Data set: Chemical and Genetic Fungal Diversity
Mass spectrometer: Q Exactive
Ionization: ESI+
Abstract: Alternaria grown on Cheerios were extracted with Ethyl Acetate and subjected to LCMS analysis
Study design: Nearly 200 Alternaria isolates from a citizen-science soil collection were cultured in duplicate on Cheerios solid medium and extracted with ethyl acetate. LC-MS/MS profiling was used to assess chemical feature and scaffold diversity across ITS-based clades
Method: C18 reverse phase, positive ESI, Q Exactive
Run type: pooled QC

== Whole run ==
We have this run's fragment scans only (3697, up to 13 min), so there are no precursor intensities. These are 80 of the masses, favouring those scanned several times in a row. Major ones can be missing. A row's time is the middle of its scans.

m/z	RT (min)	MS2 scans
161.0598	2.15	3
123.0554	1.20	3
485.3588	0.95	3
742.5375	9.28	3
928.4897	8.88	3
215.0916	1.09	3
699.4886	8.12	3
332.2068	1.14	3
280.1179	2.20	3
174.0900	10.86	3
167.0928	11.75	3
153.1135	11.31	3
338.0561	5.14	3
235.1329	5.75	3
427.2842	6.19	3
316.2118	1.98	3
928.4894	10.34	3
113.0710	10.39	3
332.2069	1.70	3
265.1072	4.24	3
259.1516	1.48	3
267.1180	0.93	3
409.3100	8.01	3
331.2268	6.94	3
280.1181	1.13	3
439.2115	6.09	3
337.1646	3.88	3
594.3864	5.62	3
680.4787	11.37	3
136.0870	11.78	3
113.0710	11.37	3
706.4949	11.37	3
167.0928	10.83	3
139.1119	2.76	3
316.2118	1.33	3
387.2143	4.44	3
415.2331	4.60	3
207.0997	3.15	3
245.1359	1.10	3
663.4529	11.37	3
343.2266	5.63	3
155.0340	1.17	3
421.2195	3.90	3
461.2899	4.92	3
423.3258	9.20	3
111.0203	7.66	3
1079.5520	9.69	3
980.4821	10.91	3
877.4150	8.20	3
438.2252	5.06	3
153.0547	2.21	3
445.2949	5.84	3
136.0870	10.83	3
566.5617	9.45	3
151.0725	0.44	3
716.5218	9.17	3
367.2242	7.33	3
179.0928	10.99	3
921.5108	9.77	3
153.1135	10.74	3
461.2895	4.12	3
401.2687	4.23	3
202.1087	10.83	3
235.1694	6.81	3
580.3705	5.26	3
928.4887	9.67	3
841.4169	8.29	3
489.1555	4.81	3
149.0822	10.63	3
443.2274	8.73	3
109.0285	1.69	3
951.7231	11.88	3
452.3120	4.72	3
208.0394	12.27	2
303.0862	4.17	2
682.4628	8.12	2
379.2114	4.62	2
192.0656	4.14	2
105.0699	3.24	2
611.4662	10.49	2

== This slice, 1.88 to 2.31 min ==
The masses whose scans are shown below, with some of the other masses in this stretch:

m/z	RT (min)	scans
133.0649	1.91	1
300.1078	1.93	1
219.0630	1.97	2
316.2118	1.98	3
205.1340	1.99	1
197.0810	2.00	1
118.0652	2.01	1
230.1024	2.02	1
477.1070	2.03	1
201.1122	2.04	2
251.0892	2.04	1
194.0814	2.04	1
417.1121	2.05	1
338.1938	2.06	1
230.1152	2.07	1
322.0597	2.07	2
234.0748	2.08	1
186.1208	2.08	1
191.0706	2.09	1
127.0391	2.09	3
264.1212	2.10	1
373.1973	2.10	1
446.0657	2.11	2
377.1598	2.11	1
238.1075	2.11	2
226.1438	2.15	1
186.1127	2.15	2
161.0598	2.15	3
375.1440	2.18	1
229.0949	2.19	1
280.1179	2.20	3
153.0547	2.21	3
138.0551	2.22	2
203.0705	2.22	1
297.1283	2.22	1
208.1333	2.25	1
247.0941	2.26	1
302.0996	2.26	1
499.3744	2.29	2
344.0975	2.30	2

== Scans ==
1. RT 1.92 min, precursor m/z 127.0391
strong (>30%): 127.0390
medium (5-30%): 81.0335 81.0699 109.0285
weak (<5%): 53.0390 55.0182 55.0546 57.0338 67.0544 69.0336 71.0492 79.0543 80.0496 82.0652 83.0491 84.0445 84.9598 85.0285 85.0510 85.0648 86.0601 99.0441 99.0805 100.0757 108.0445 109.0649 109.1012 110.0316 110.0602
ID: Ion formula C6H7O3+; adduct and structure open. Estimated probability 1.00.
Fragment ions:
- 53.0390 C4H5+ (loss of C2H2O3)
- 55.0182 C3H3O+ (loss of C3H4O2)
- 55.0546 C4H7+ (loss of C2O3)
- 57.0338 C3H5O+ (loss of C3H2O2)
- 71.0492 C4H7O+ (loss of C2O2)
- 81.0335 C5H5O+ (loss of CH2O2)
- 83.0491 C5H7O+ (loss of CO2)
- 85.0285 C4H5O2+ (loss of C2H2O)
- 99.0441 C5H7O2+ (loss of CO)
- 109.0285 C6H5O2+ (loss of H2O)
- 127.0390 C6H7O3+ (precursor)

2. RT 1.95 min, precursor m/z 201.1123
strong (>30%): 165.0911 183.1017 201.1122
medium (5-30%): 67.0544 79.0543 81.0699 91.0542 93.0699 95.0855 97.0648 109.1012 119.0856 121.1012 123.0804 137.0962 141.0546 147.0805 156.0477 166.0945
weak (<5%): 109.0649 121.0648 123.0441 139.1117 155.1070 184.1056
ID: Likely formula C10H16O4 ([M+H]+, ion C10H17O4+). Estimated probability 0.92.
Fragment ions:
- 67.0544 C5H7+
- 79.0543 C6H7+
- 81.0699 C6H9+
- 91.0542 C7H7+
- 93.0699 C7H9+
- 95.0855 C7H11+
- 97.0648 C6H9O+
- 109.1012 C8H13+ (loss of C2H4O4)
- 119.0856 C9H11+
- 121.0648 C8H9O+
- 121.1012 C9H13+ (loss of CH4O4)
- 123.0441 C7H7O2+
- 123.0804 C8H11O+ (loss of C2H6O3)
- 137.0962 C9H13O+ (loss of CH2O2 + H2O)
- 141.0546 C7H9O3+ (loss of C3H8O)
- 147.0805 C10H11O+ (loss of 3 H2O)
- 165.0911 C10H13O2+ (loss of 2 H2O)
- 183.1017 C10H15O3+ (loss of H2O)
- 201.1122 C10H17O4+ (precursor)

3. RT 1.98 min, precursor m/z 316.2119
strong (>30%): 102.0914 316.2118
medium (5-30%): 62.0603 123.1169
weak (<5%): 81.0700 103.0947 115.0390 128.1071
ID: Likely formula C16H29NO5 ([M+H]+, ion C16H30NO5+). Estimated probability 0.92. Class: Fatty Acyls.
Candidates for C16H29NO5 [M+H]+, with the chance of each:
- COC(=O)CCC(=O)OCCN1C(C)(C)CC(O)CC1(C)C, p=0.11
- CC1(C)CC(OC(=O)CCCC(=O)O)CC(C)(C)N1CCO (in silico), p=0.03
- COC(=O)CCC(=O)OC1CC(C)(C)N(CCO)C(C)(C)C1 (in silico), p=0.03
- none of these, p=0.83
Fragment ions:
- 62.0603 C2H8NO+
- 81.0700 C6H9+
- 102.0914 C5H12NO+
- 123.1169 C9H15+
- 316.2118 C16H30NO5+ (precursor)

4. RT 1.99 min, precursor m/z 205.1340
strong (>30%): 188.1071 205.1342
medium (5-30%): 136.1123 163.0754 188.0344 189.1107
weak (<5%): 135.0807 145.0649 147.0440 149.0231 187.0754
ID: Ion formula C12H17N2O+; adduct and structure open. Estimated probability 0.99.
Fragment ions:
- 136.1123 C9H14N+ (loss of C3H3NO)
- 145.0649 C10H9O+ (loss of C2H8N2)
- 188.1071 C12H14NO+ (loss of NH3)
- 205.1342 C12H17N2O+ (precursor)

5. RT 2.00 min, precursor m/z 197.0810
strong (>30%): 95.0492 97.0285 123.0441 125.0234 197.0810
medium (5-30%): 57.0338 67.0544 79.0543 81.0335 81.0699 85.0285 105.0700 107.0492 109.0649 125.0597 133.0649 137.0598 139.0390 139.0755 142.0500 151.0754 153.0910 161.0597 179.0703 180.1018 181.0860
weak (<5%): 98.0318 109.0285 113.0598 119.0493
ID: Ion formula C10H13O4+; adduct and structure open. Estimated probability 1.00.
Fragment ions:
- 57.0338 C3H5O+
- 67.0544 C5H7+
- 79.0543 C6H7+
- 81.0335 C5H5O+
- 81.0699 C6H9+
- 85.0285 C4H5O2+
- 95.0492 C6H7O+
- 97.0285 C5H5O2+
- 105.0700 C8H9+ (loss of C2H4O4)
- 107.0492 C7H7O+ (loss of C3H6O3)
- 109.0649 C7H9O+ (loss of C3H4O3)
- 119.0493 C8H7O+ (loss of C2H6O3)
- 123.0441 C7H7O2+ (loss of C3H6O2)
- 125.0234 C6H5O3+ (loss of C4H8O)
- 125.0597 C7H9O2+ (loss of C3H4O2)
- 133.0649 C9H9O+ (loss of CH2O2 + H2O)
- 137.0598 C8H9O2+ (loss of C2H4O2)
- 139.0390 C7H7O3+ (loss of C3H6O)
- 139.0755 C8H11O2+ (loss of C2H2O2)
- 151.0754 C9H11O2+ (loss of CH2O2)
- 153.0910 C9H13O2+ (loss of CO2)
- 161.0597 C10H9O2+ (loss of 2 H2O)
- 179.0703 C10H11O3+ (loss of H2O)
- 197.0810 C10H13O4+ (precursor)

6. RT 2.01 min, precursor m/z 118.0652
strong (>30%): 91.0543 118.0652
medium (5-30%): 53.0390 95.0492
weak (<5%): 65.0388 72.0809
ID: Ion formula C8H8N+; adduct and structure open. Estimated probability 1.00.
Fragment ions:
- 53.0390 C4H5+ (loss of C4H3N)
- 91.0543 C7H7+ (loss of HCN)
- 118.0652 C8H8N+ (precursor)

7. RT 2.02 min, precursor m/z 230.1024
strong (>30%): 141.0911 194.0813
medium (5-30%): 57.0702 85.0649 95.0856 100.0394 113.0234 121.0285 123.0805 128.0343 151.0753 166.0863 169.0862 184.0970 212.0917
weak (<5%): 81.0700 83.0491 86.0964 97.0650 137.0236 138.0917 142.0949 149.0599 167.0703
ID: Likely formula C10H15NO5 ([M+H]+, ion C10H16NO5+). Estimated probability 0.81.
Fragment ions:
- 57.0702 C4H9+
- 81.0700 C6H9+
- 85.0649 C5H9O+
- 86.0964 C5H12N+
- 95.0856 C7H11+
- 100.0394 C4H6NO2+
- 113.0234 C5H5O3+
- 121.0285 C7H5O2+
- 123.0805 C8H11O+
- 128.0343 C5H6NO3+
- 141.0911 C8H13O2+ (loss of C2H3NO3)
- 149.0599 C9H9O2+
- 151.0753 C9H11O2+ (loss of CH5NO3)
- 166.0863 C9H12NO2+ (loss of CH2O2 + H2O)
- 169.0862 C9H13O3+ (loss of CH3NO2)
- 184.0970 C9H14NO3+ (loss of CH2O2)
- 194.0813 C10H12NO3+ (loss of 2 H2O)
- 212.0917 C10H14NO4+ (loss of H2O)

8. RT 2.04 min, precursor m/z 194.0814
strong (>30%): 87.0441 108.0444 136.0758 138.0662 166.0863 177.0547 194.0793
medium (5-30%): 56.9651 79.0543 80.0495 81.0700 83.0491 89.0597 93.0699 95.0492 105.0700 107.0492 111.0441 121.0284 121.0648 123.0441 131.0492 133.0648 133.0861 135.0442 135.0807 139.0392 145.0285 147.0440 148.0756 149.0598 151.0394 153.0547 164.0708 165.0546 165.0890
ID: Ion formula C10H12NO3+; adduct and structure open. Estimated probability 0.99.
Fragment ions:
- 79.0543 C6H7+
- 80.0495 C5H6N+
- 81.0700 C6H9+
- 83.0491 C5H7O+
- 87.0441 C4H7O2+
- 89.0597 C4H9O2+
- 93.0699 C7H9+
- 95.0492 C6H7O+ (loss of C4H5NO2)
- 105.0700 C8H9+ (loss of C2H3NO3)
- 107.0492 C7H7O+ (loss of C3H5NO2)
- 108.0444 C6H6NO+ (loss of C4H6O2)
- 111.0441 C6H7O2+ (loss of C4H5NO)
- 121.0284 C7H5O2+ (loss of C3H7NO)
- 121.0648 C8H9O+ (loss of C2H3NO2)
- 123.0441 C7H7O2+ (loss of C3H5NO)
- 131.0492 C9H7O+ (loss of CH5NO2)
- 133.0648 C9H9O+ (loss of CH3NO2)
- 135.0442 C8H7O2+ (loss of C2H5NO)
- 135.0807 C9H11O+ (loss of CHNO2)
- 136.0758 C8H10NO+ (loss of C2H2O2)
- 139.0392 C7H7O3+ (loss of C3H5N)
- 145.0285 C9H5O2+
- 147.0440 C9H7O2+ (loss of CH5NO)
- 148.0756 C9H10NO+ (loss of CH2O2)
- 149.0598 C9H9O2+ (loss of CH3NO)
- 151.0394 C8H7O3+ (loss of C2H5N)
- 153.0547 C8H9O3+ (loss of C2H3N)
- 164.0708 C9H10NO2+ (loss of CH2O)
- 165.0546 C9H9O3+ (loss of CH3N)
- 166.0863 C9H12NO2+ (loss of CO)
- 177.0547 C10H9O3+ (loss of NH3)
- 194.0793 C10H12NO3+ (precursor)

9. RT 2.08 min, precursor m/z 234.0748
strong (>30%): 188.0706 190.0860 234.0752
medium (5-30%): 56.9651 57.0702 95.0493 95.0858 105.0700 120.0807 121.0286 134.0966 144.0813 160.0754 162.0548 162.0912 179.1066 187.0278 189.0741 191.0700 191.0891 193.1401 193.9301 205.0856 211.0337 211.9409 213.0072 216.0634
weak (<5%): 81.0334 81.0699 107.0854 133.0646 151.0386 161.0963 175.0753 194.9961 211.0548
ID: Tentative composition C10H13NNaO4+. This ion alone may not settle the call.

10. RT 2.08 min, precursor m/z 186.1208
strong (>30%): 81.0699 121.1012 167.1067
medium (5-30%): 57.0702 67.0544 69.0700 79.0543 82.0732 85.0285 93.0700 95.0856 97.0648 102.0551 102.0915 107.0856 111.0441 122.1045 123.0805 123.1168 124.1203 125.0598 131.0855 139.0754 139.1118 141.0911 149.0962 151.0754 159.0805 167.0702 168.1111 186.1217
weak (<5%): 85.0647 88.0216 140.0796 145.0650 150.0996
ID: Likely formula C10H16O3 ([M+H]+, ion C10H17O3+). The selected precursor is its M+1 isotope peak. Estimated probability 0.88.

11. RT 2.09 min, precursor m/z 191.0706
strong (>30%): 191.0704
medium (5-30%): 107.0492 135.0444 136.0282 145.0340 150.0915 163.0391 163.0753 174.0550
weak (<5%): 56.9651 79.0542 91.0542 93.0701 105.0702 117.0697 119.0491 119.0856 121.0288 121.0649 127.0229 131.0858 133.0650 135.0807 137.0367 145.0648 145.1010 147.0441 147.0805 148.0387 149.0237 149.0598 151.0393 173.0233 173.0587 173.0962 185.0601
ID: Likely calcium adduct ion: CaC5H15N2O3+. Estimated probability 0.53.

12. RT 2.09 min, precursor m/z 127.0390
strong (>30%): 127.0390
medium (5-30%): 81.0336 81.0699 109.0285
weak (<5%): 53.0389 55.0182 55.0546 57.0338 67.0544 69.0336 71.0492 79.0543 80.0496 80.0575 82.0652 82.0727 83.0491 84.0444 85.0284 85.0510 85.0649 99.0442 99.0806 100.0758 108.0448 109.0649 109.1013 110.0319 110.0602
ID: Ion formula C6H7O3+; adduct and structure open. Estimated probability 1.00.
Fragment ions:
- 53.0389 C4H5+ (loss of C2H2O3)
- 55.0182 C3H3O+ (loss of C3H4O2)
- 55.0546 C4H7+ (loss of C2O3)
- 57.0338 C3H5O+ (loss of C3H2O2)
- 71.0492 C4H7O+ (loss of C2O2)
- 81.0336 C5H5O+ (loss of CH2O2)
- 83.0491 C5H7O+ (loss of CO2)
- 85.0284 C4H5O2+ (loss of C2H2O)
- 99.0442 C5H7O2+ (loss of CO)
- 109.0285 C6H5O2+ (loss of H2O)
- 127.0390 C6H7O3+ (precursor)

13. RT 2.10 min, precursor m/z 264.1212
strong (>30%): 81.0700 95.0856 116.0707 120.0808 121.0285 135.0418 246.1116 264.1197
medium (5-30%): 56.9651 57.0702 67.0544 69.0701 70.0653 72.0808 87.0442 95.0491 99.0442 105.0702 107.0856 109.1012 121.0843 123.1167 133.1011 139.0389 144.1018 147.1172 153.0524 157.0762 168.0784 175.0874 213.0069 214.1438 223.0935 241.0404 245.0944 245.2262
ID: Likely formula C12H19NO4 ([M+Na]+, ion C12H19NNaO4+). This scan alone may not settle the call. Estimated probability 0.71.
Fragment ions:
- 57.0702 C4H9+
- 67.0544 C5H7+
- 69.0701 C5H9+
- 70.0653 C4H8N+
- 72.0808 C4H10N+
- 81.0700 C6H9+
- 87.0442 C4H7O2+
- 95.0491 C6H7O+
- 95.0856 C7H11+
- 99.0442 C5H7O2+
- 105.0702 C8H9+
- 107.0856 C8H11+
- 109.1012 C8H13+
- 116.0707 C5H10NO2+
- 120.0808 C8H10N+
- 121.0285 C7H5O2+
- 123.1167 C9H15+
- 133.1011 C10H13+
- 135.0418 C6H8NaO2+
- 139.0389 C7H7O3+
- 144.1018 C7H14NO2+
- 147.1172 C11H15+
- 153.0524 C6H10NaO3+
- 223.0935 C10H16NaO4+ (loss of C2H3N)
- 264.1197 C12H19NNaO4+ (precursor)

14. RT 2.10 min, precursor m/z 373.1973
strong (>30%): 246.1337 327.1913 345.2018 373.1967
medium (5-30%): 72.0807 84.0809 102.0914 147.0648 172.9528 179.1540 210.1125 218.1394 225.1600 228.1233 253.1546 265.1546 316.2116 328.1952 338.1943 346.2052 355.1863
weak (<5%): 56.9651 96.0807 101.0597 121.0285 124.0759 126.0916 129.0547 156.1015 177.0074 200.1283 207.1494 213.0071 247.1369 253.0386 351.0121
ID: Ion formula C17H29N2O7+; adduct and structure open. Estimated probability 0.99.
Fragment ions:
- 72.0807 C4H10N+
- 84.0809 C5H10N+
- 96.0807 C6H10N+
- 101.0597 C5H9O2+
- 102.0914 C5H12NO+
- 121.0285 C7H5O2+
- 124.0759 C7H10NO+
- 126.0916 C7H12NO+
- 129.0547 C6H9O3+
- 147.0648 C6H11O4+
- 156.1015 C8H14NO2+
- 179.1540 C11H19N2+
- 200.1283 C10H18NO3+
- 207.1494 C12H19N2O+
- 210.1125 C11H16NO3+
- 218.1394 C10H20NO4+
- 225.1600 C12H21N2O2+
- 228.1233 C11H18NO4+
- 246.1337 C11H20NO5+
- 253.1546 C13H21N2O3+
- 265.1546 C14H21N2O3+
- 327.1913 C16H27N2O5+ (loss of CH2O2)
- 345.2018 C16H29N2O6+ (loss of CO)
- 355.1863 C17H27N2O6+ (loss of H2O)
- 373.1967 C17H29N2O7+ (precursor)

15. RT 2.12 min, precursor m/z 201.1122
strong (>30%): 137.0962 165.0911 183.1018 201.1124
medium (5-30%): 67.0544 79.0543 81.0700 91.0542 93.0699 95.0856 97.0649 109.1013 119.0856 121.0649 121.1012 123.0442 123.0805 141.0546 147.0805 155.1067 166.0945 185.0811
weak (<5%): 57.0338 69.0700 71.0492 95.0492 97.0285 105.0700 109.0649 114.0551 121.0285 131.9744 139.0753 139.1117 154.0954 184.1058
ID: Likely formula C10H16O4 ([M+H]+, ion C10H17O4+). Estimated probability 0.92.
Fragment ions:
- 67.0544 C5H7+
- 79.0543 C6H7+
- 81.0700 C6H9+
- 91.0542 C7H7+
- 93.0699 C7H9+
- 95.0492 C6H7O+
- 95.0856 C7H11+
- 97.0649 C6H9O+
- 105.0700 C8H9+
- 109.0649 C7H9O+ (loss of C3H8O3)
- 109.1013 C8H13+ (loss of C2H4O4)
- 119.0856 C9H11+
- 121.0649 C8H9O+
- 121.1012 C9H13+ (loss of CH4O4)
- 123.0442 C7H7O2+
- 123.0805 C8H11O+ (loss of C2H6O3)
- 137.0962 C9H13O+ (loss of CH2O2 + H2O)
- 139.0753 C8H11O2+ (loss of C2H6O2)
- 139.1117 C9H15O+ (loss of CH2O3)
- 141.0546 C7H9O3+ (loss of C3H8O)
- 147.0805 C10H11O+ (loss of 3 H2O)
- 155.1067 C9H15O2+ (loss of CH2O2)
- 165.0911 C10H13O2+ (loss of 2 H2O)
- 183.1018 C10H15O3+ (loss of H2O)
- 185.0811 C9H13O4+ (loss of CH4)
- 201.1124 C10H17O4+ (precursor)

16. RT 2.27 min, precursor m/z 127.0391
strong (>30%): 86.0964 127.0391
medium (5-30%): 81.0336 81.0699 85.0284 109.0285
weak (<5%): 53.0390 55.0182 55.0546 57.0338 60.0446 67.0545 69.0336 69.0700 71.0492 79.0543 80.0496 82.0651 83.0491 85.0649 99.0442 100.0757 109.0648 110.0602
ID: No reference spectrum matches. No confident formula. Losses from the precursor: H2O to 109.0285, C2H2O to 85.0284, CH2O2 to 81.0336. Fragments with one fitting formula: 109.0285 C6H5O2+, 99.0442 C5H7O2+, 85.0284 C4H5O2+, 81.0336 C5H5O+, 71.0492 C4H7O+, 53.0390 C4H5+.

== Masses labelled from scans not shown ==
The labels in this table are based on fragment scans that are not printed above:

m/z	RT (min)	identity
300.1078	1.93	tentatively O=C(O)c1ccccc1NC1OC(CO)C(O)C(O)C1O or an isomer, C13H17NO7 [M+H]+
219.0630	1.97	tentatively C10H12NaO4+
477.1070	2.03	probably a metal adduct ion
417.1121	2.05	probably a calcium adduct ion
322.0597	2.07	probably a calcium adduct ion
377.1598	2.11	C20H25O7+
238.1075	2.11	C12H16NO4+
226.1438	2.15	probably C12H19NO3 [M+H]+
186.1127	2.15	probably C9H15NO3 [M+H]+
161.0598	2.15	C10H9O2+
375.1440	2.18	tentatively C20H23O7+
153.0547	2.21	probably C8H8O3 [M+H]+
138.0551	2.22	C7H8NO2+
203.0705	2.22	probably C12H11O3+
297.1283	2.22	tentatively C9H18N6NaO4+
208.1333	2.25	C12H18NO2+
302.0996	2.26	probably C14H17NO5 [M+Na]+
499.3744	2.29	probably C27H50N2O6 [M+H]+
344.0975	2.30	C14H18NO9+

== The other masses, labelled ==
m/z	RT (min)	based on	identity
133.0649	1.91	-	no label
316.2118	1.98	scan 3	probably C16H29NO5 [M+H]+
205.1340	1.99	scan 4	C12H17N2O+
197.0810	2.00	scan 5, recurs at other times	C10H13O4+ (perhaps background, or a peak's tail)
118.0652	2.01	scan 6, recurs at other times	C8H8N+ (perhaps background, or a peak's tail)
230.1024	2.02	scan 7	probably C10H15NO5 [M+H]+
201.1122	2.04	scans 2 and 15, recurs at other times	probably C10H16O4 [M+H]+ (perhaps background, or a peak's tail)
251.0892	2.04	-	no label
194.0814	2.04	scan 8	C10H12NO3+
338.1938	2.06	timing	probably [M+Na]+ of the molecule that gives 316.2118 (C16H29NO5)
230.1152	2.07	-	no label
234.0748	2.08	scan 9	tentatively C10H13NNaO4+
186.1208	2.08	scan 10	perhaps an isotope peak of C10H17O3+
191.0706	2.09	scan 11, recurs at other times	probably a calcium adduct ion (perhaps background, or a peak's tail)
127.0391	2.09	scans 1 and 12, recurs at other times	C6H7O3+ (perhaps background, or a peak's tail)
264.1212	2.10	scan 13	probably C12H19NO4 [M+Na]+
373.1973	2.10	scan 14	C17H29N2O7+
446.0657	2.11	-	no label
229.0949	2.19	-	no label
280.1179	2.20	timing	probably [M+H]+ of the molecule that gives 302.0996 (C14H17NO5)
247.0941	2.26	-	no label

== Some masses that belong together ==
- At 1.98 min, 2 masses probably come from one molecule, C16H29NO5: 316.2118 [M+H]+ and 338.1938 [M+Na]+.
- At 2.26 min, 2 masses probably come from one molecule, C14H17NO5: 302.0996 [M+Na]+ and 280.1179 [M+H]+.